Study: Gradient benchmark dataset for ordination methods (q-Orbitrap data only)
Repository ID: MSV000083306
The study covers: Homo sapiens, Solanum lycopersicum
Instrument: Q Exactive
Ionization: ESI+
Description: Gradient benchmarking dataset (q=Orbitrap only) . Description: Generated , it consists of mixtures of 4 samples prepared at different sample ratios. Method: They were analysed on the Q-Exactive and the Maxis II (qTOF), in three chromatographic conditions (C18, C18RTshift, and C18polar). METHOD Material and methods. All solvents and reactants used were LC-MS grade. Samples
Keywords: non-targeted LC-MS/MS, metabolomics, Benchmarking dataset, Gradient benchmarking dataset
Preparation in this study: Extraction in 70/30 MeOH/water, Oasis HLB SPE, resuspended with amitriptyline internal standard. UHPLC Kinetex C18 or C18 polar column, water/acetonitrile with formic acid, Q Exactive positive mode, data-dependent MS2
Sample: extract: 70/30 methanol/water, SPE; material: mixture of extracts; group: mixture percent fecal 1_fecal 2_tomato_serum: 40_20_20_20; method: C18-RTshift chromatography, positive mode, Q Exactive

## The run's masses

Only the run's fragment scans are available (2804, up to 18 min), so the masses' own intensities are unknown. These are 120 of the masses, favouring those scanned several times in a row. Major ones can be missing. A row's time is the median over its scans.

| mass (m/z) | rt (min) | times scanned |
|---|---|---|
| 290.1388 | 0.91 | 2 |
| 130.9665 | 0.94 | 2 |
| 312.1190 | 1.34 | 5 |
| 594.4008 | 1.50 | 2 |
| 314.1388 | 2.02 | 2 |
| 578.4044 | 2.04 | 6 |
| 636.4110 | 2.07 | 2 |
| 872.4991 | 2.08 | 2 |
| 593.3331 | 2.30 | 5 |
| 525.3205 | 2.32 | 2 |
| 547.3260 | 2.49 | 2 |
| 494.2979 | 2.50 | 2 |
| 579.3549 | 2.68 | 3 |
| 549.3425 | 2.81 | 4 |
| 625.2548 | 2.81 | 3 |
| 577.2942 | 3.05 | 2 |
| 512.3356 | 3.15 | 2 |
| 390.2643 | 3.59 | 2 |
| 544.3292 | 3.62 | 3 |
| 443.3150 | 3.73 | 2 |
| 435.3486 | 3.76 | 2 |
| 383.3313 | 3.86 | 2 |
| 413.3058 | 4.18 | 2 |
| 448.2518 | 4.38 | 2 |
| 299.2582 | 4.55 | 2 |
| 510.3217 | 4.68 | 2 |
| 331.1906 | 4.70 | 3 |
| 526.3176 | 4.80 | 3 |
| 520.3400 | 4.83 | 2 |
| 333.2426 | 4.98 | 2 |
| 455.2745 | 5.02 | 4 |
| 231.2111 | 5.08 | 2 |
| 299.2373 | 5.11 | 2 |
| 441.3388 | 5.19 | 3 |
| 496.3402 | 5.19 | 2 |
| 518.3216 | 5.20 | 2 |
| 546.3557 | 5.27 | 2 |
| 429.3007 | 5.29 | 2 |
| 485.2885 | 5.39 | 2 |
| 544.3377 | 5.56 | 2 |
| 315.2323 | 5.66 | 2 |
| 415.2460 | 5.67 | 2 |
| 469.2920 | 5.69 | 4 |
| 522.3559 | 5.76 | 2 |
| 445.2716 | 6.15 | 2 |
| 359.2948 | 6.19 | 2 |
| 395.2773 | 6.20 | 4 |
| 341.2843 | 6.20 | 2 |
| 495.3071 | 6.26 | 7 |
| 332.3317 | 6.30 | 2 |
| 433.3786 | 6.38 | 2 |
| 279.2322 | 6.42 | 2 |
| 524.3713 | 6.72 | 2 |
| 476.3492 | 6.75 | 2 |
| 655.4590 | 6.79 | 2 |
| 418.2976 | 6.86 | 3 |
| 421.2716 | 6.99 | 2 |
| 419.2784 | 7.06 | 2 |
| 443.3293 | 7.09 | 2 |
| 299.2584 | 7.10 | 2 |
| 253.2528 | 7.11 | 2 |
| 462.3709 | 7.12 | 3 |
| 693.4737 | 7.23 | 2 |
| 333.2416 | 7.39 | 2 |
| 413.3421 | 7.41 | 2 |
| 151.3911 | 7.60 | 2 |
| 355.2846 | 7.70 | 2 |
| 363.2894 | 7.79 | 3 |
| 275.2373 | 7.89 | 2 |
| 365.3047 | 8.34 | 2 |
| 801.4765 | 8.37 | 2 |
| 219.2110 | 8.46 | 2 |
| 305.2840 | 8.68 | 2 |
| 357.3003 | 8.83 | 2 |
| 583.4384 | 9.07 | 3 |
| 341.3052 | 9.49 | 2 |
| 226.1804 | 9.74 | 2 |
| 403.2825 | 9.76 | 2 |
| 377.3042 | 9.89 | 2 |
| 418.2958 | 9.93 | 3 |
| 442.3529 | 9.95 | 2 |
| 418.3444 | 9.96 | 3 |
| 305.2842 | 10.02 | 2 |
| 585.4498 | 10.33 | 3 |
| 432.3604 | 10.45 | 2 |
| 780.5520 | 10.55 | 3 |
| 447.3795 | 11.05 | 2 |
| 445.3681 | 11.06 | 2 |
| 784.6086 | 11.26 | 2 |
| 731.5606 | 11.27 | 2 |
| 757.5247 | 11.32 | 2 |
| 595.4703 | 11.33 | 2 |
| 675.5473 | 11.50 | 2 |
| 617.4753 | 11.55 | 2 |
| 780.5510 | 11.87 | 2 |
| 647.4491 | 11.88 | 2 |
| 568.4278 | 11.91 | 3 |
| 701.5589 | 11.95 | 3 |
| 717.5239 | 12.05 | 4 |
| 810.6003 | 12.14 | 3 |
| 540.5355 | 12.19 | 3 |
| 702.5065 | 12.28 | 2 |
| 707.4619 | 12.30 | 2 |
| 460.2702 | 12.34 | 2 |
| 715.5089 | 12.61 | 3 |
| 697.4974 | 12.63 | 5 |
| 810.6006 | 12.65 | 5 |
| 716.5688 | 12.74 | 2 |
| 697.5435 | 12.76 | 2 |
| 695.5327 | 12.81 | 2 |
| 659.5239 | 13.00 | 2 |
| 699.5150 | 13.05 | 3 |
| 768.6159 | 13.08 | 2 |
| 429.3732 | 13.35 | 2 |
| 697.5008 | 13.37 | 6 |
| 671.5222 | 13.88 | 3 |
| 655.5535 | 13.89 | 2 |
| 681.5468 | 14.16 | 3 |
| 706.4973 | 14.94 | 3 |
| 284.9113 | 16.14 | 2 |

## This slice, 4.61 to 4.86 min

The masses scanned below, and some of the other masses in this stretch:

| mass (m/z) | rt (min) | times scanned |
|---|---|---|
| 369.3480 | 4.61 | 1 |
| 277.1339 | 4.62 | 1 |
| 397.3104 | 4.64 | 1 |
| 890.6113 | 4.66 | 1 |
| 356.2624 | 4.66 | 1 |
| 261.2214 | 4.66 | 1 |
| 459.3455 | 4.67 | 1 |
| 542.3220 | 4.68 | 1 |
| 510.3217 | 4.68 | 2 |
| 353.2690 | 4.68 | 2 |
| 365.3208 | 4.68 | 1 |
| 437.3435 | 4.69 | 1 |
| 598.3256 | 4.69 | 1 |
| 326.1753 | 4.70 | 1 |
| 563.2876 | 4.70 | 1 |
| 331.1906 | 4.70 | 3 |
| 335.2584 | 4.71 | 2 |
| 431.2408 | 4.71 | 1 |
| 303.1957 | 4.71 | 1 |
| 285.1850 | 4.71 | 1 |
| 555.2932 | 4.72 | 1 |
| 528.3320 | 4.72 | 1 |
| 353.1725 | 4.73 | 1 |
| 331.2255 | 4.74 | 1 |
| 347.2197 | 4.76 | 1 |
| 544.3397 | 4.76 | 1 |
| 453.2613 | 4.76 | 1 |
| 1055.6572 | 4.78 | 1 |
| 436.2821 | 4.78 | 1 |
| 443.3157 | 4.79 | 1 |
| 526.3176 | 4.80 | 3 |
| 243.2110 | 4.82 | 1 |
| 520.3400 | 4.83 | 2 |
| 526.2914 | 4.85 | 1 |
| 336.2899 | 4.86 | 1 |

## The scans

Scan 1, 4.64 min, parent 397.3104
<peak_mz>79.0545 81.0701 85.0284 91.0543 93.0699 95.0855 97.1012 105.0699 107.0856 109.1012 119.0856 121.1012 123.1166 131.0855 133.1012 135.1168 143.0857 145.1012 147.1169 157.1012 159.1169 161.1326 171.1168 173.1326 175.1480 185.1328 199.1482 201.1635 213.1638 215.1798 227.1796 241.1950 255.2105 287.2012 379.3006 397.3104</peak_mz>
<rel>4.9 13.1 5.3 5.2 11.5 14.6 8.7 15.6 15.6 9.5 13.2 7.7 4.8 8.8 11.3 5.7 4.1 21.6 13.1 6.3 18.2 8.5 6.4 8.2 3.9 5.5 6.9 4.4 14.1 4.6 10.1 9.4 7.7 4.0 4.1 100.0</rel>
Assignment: Composition C27H41O2+; not identified further.

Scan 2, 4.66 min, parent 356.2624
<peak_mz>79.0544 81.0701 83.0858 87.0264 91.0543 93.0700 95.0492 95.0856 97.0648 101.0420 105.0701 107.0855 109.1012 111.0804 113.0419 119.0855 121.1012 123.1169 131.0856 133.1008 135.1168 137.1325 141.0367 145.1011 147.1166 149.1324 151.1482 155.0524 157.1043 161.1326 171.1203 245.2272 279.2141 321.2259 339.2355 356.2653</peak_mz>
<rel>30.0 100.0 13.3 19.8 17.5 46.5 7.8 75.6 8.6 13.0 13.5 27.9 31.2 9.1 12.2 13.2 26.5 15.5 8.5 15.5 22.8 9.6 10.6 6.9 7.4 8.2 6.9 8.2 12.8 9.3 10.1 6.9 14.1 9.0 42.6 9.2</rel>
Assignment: Formula C20H37NO2S ([M+H]+), rings plus double bonds: 3. No structure assigned.

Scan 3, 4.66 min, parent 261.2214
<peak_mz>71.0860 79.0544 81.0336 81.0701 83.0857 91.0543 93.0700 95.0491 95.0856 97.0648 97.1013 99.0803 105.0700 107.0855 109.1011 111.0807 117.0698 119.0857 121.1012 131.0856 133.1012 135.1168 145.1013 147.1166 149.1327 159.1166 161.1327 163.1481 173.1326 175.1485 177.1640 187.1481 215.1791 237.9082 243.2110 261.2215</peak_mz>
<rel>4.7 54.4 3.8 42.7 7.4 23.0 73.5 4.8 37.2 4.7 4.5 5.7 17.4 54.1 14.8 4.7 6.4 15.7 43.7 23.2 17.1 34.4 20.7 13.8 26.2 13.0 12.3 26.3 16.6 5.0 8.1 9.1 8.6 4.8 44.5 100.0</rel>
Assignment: Composition C18H29O+; not identified further.

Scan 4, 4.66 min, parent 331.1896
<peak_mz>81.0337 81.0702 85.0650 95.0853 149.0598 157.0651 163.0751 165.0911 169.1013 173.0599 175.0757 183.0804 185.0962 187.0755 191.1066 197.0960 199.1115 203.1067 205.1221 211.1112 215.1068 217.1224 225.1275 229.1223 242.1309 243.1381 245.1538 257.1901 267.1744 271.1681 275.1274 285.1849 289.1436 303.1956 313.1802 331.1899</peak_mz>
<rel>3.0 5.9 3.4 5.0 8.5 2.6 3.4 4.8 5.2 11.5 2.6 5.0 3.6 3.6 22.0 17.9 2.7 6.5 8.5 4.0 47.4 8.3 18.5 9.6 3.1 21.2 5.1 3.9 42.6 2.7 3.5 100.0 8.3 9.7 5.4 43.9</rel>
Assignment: [M+H]+, C20H26O4, CC(C)c1cc2c(c(O)c1O)C13CCCC(C)(C)C1CC2OC3=O, carnosol [level 2]

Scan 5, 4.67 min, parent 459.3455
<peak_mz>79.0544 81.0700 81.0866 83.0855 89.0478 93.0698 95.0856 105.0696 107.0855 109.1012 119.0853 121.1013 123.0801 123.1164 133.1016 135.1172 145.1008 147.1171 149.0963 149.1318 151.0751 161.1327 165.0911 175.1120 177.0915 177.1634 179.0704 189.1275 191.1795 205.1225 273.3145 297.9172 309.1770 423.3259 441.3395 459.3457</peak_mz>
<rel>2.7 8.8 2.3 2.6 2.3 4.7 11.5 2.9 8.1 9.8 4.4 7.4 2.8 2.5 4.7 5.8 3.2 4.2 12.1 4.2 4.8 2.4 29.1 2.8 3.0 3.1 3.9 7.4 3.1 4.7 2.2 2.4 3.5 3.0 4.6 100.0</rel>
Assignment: Composition C29H47O4+; not identified further.

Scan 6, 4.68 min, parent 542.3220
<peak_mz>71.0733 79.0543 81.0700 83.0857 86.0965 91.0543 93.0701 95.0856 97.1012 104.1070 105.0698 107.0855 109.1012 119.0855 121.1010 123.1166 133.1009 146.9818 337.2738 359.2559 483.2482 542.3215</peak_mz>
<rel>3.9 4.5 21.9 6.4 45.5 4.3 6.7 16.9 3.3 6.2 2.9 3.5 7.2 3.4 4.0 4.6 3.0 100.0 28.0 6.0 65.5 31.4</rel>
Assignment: C26H50NNaO7P+; most likely C26H50NO7P as [M+Na]+. No structure assigned. Class: Glycerophospholipids.

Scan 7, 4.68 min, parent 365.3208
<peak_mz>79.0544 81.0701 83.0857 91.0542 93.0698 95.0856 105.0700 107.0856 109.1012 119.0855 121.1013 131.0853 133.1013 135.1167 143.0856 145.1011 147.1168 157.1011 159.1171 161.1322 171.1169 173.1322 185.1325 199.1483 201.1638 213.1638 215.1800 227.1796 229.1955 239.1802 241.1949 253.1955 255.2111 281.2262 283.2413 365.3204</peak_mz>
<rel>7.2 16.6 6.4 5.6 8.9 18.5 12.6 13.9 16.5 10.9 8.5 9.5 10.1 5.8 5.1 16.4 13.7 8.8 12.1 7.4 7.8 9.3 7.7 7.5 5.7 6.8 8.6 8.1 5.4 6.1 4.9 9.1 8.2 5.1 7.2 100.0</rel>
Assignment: Composition C27H41+; not identified further.

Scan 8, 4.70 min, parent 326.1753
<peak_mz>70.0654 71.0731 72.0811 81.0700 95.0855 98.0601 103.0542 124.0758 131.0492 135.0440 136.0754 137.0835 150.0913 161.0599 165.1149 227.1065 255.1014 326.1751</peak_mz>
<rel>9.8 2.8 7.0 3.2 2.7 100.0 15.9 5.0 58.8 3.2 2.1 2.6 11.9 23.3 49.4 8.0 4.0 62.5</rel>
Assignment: Composition C20H24NO3+; not identified further. Class: Benzodioxoles.

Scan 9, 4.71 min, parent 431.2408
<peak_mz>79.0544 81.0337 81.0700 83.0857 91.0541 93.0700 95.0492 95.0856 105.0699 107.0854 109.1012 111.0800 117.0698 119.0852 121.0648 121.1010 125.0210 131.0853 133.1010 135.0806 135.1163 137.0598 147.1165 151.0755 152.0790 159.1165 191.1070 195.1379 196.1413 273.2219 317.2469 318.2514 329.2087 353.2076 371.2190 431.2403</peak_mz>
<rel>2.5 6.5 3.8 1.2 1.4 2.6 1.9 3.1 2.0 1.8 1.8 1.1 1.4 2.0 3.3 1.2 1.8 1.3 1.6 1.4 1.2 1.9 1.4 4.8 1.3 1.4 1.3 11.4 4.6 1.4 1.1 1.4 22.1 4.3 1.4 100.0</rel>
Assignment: C23H36NaO6+; most likely C23H36O6 as [M+Na]+. No structure assigned.

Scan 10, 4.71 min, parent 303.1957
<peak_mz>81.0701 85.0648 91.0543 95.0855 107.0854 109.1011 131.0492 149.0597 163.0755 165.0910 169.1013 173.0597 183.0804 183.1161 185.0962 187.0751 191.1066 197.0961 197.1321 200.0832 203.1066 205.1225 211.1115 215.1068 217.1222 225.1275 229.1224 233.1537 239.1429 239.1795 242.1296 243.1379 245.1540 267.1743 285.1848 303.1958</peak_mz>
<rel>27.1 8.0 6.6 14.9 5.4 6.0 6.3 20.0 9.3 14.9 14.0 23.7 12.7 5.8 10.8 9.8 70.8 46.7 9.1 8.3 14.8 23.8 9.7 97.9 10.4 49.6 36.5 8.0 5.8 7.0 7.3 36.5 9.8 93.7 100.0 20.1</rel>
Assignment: Composition C19H27O3+; not identified further.

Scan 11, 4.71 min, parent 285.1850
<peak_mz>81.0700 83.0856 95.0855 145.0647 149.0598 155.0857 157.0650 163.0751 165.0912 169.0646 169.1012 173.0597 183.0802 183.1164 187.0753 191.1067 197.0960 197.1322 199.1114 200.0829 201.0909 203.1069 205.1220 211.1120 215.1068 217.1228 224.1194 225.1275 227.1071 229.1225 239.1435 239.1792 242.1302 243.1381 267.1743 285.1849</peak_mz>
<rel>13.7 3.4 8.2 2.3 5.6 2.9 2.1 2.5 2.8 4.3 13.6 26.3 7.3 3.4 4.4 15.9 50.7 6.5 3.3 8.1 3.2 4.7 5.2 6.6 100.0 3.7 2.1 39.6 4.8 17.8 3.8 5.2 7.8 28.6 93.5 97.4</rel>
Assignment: Composition C19H25O2+; not identified further. May be an in-source fragment.

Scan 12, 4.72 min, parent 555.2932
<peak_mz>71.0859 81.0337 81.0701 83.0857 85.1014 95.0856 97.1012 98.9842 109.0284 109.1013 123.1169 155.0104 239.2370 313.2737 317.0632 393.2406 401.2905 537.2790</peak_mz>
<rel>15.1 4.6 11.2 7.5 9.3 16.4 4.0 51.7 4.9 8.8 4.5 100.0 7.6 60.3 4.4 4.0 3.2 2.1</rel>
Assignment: [M+H-H2O]+ of LPI 16:0, C25H49O12P.

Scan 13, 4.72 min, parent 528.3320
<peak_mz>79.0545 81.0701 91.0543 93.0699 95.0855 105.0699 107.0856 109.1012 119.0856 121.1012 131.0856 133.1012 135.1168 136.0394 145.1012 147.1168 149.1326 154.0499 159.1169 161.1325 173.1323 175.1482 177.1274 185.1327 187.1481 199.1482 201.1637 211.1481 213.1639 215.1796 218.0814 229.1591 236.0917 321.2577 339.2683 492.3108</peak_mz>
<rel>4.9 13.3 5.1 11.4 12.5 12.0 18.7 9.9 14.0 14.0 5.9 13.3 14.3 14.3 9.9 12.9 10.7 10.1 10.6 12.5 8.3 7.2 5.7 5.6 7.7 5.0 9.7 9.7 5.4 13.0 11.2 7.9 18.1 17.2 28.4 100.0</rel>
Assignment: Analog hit: Ldopa-hdca | CC(CCC(=O)NC(Cc1ccc(O)c(O)c1)C(=O)O)C1CCC2C3CC(O)C4CC(O)CCC4(C)C3CCC12C | [M+H]+ | delta -44.0262 | -C2H4O. (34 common, 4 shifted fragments) Likely C31H45NO6, observed as [M+H]+. The formula is firmer than the structure.

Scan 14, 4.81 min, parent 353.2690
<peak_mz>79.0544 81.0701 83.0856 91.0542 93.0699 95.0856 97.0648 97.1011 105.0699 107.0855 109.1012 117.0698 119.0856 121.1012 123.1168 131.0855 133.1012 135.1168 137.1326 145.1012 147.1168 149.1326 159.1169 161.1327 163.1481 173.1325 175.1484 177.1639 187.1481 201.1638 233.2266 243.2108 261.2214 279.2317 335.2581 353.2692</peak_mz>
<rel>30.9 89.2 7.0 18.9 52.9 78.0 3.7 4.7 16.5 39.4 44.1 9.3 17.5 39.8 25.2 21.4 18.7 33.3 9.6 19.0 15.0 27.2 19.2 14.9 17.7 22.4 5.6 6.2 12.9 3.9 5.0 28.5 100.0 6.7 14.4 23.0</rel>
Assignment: Composition C21H37O4+; not identified further.

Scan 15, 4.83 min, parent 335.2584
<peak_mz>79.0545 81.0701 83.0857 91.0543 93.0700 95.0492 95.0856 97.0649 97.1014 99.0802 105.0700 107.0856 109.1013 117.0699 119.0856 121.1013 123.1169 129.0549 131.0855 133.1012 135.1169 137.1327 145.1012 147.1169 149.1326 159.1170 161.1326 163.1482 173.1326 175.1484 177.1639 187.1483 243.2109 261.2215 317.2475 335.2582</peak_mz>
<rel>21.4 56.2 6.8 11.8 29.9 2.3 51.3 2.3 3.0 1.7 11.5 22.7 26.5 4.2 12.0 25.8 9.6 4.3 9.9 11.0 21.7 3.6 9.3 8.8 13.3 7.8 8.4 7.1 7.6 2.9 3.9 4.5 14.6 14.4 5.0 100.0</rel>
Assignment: Composition C21H35O3+; not identified further.

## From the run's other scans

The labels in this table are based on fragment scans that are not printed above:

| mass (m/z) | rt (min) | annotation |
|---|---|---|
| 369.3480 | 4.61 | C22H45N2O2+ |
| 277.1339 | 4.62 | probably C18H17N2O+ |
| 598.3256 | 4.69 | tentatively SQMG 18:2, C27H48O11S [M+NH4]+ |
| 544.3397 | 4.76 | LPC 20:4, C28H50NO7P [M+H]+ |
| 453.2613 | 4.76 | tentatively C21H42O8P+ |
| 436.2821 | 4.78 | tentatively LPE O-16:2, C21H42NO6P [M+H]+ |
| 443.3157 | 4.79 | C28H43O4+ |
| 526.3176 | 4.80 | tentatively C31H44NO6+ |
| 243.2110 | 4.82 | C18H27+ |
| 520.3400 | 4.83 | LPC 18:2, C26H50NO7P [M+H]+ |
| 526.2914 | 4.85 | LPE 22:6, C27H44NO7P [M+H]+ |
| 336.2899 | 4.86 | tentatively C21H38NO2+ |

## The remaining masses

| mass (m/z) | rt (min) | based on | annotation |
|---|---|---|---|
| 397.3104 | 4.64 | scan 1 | C27H41O2+ |
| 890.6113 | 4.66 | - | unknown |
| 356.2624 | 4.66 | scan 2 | probably C20H37NO2S [M+H]+ |
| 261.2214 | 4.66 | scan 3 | C18H29O+ |
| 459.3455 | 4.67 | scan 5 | C29H47O4+ |
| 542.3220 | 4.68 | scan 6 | probably C26H50NO7P [M+Na]+ |
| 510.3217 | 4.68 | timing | probably [M+H-H2O]+ of the molecule that gives 528.3320 (C31H45NO6) |
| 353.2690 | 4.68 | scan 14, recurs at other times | C21H37O4+ (perhaps background, or a peak's tail) |
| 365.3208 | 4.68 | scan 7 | C27H41+ |
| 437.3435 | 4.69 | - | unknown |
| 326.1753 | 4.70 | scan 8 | C20H24NO3+ |
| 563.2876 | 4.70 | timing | probably [M+H-H2O]+ of the molecule that gives 598.3256 (tentatively SQMG 18:2) |
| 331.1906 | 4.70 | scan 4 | putatively carnosol, C20H26O4 [M+H]+ |
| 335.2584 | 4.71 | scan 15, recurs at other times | C21H35O3+ (perhaps background, or a peak's tail) |
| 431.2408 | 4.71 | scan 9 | probably C23H36O6 [M+Na]+ |
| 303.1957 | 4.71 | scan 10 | C19H27O3+ |
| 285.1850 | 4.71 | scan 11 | C19H25O2+ |
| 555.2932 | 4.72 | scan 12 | LPI 16:0, C25H49O12P [M+H-H2O]+ |
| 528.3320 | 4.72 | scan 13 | probably C31H45NO6 [M+H]+ |
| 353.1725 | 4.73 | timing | probably [M+Na]+ of the molecule that gives 331.1906 (putatively carnosol) |
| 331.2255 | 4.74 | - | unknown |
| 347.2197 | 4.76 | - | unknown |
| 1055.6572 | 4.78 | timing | probably [2M+H]+ of the molecule that gives 528.3320 (C31H45NO6) |

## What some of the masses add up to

- At 4.69 min, 2 masses probably come from one molecule, tentatively SQMG 18:2 (C27H48O11S): 598.3256 [M+NH4]+ and 563.2876 [M+H-H2O]+.
- At 4.70 min, 2 masses probably come from one molecule, putatively carnosol (C20H26O4): 331.1906 [M+H]+ and 353.1725 [M+Na]+.
- At 4.72 min, 3 masses probably come from one molecule, C31H45NO6: 528.3320 [M+H]+, 510.3217 [M+H-H2O]+ and 1055.6572 [2M+H]+.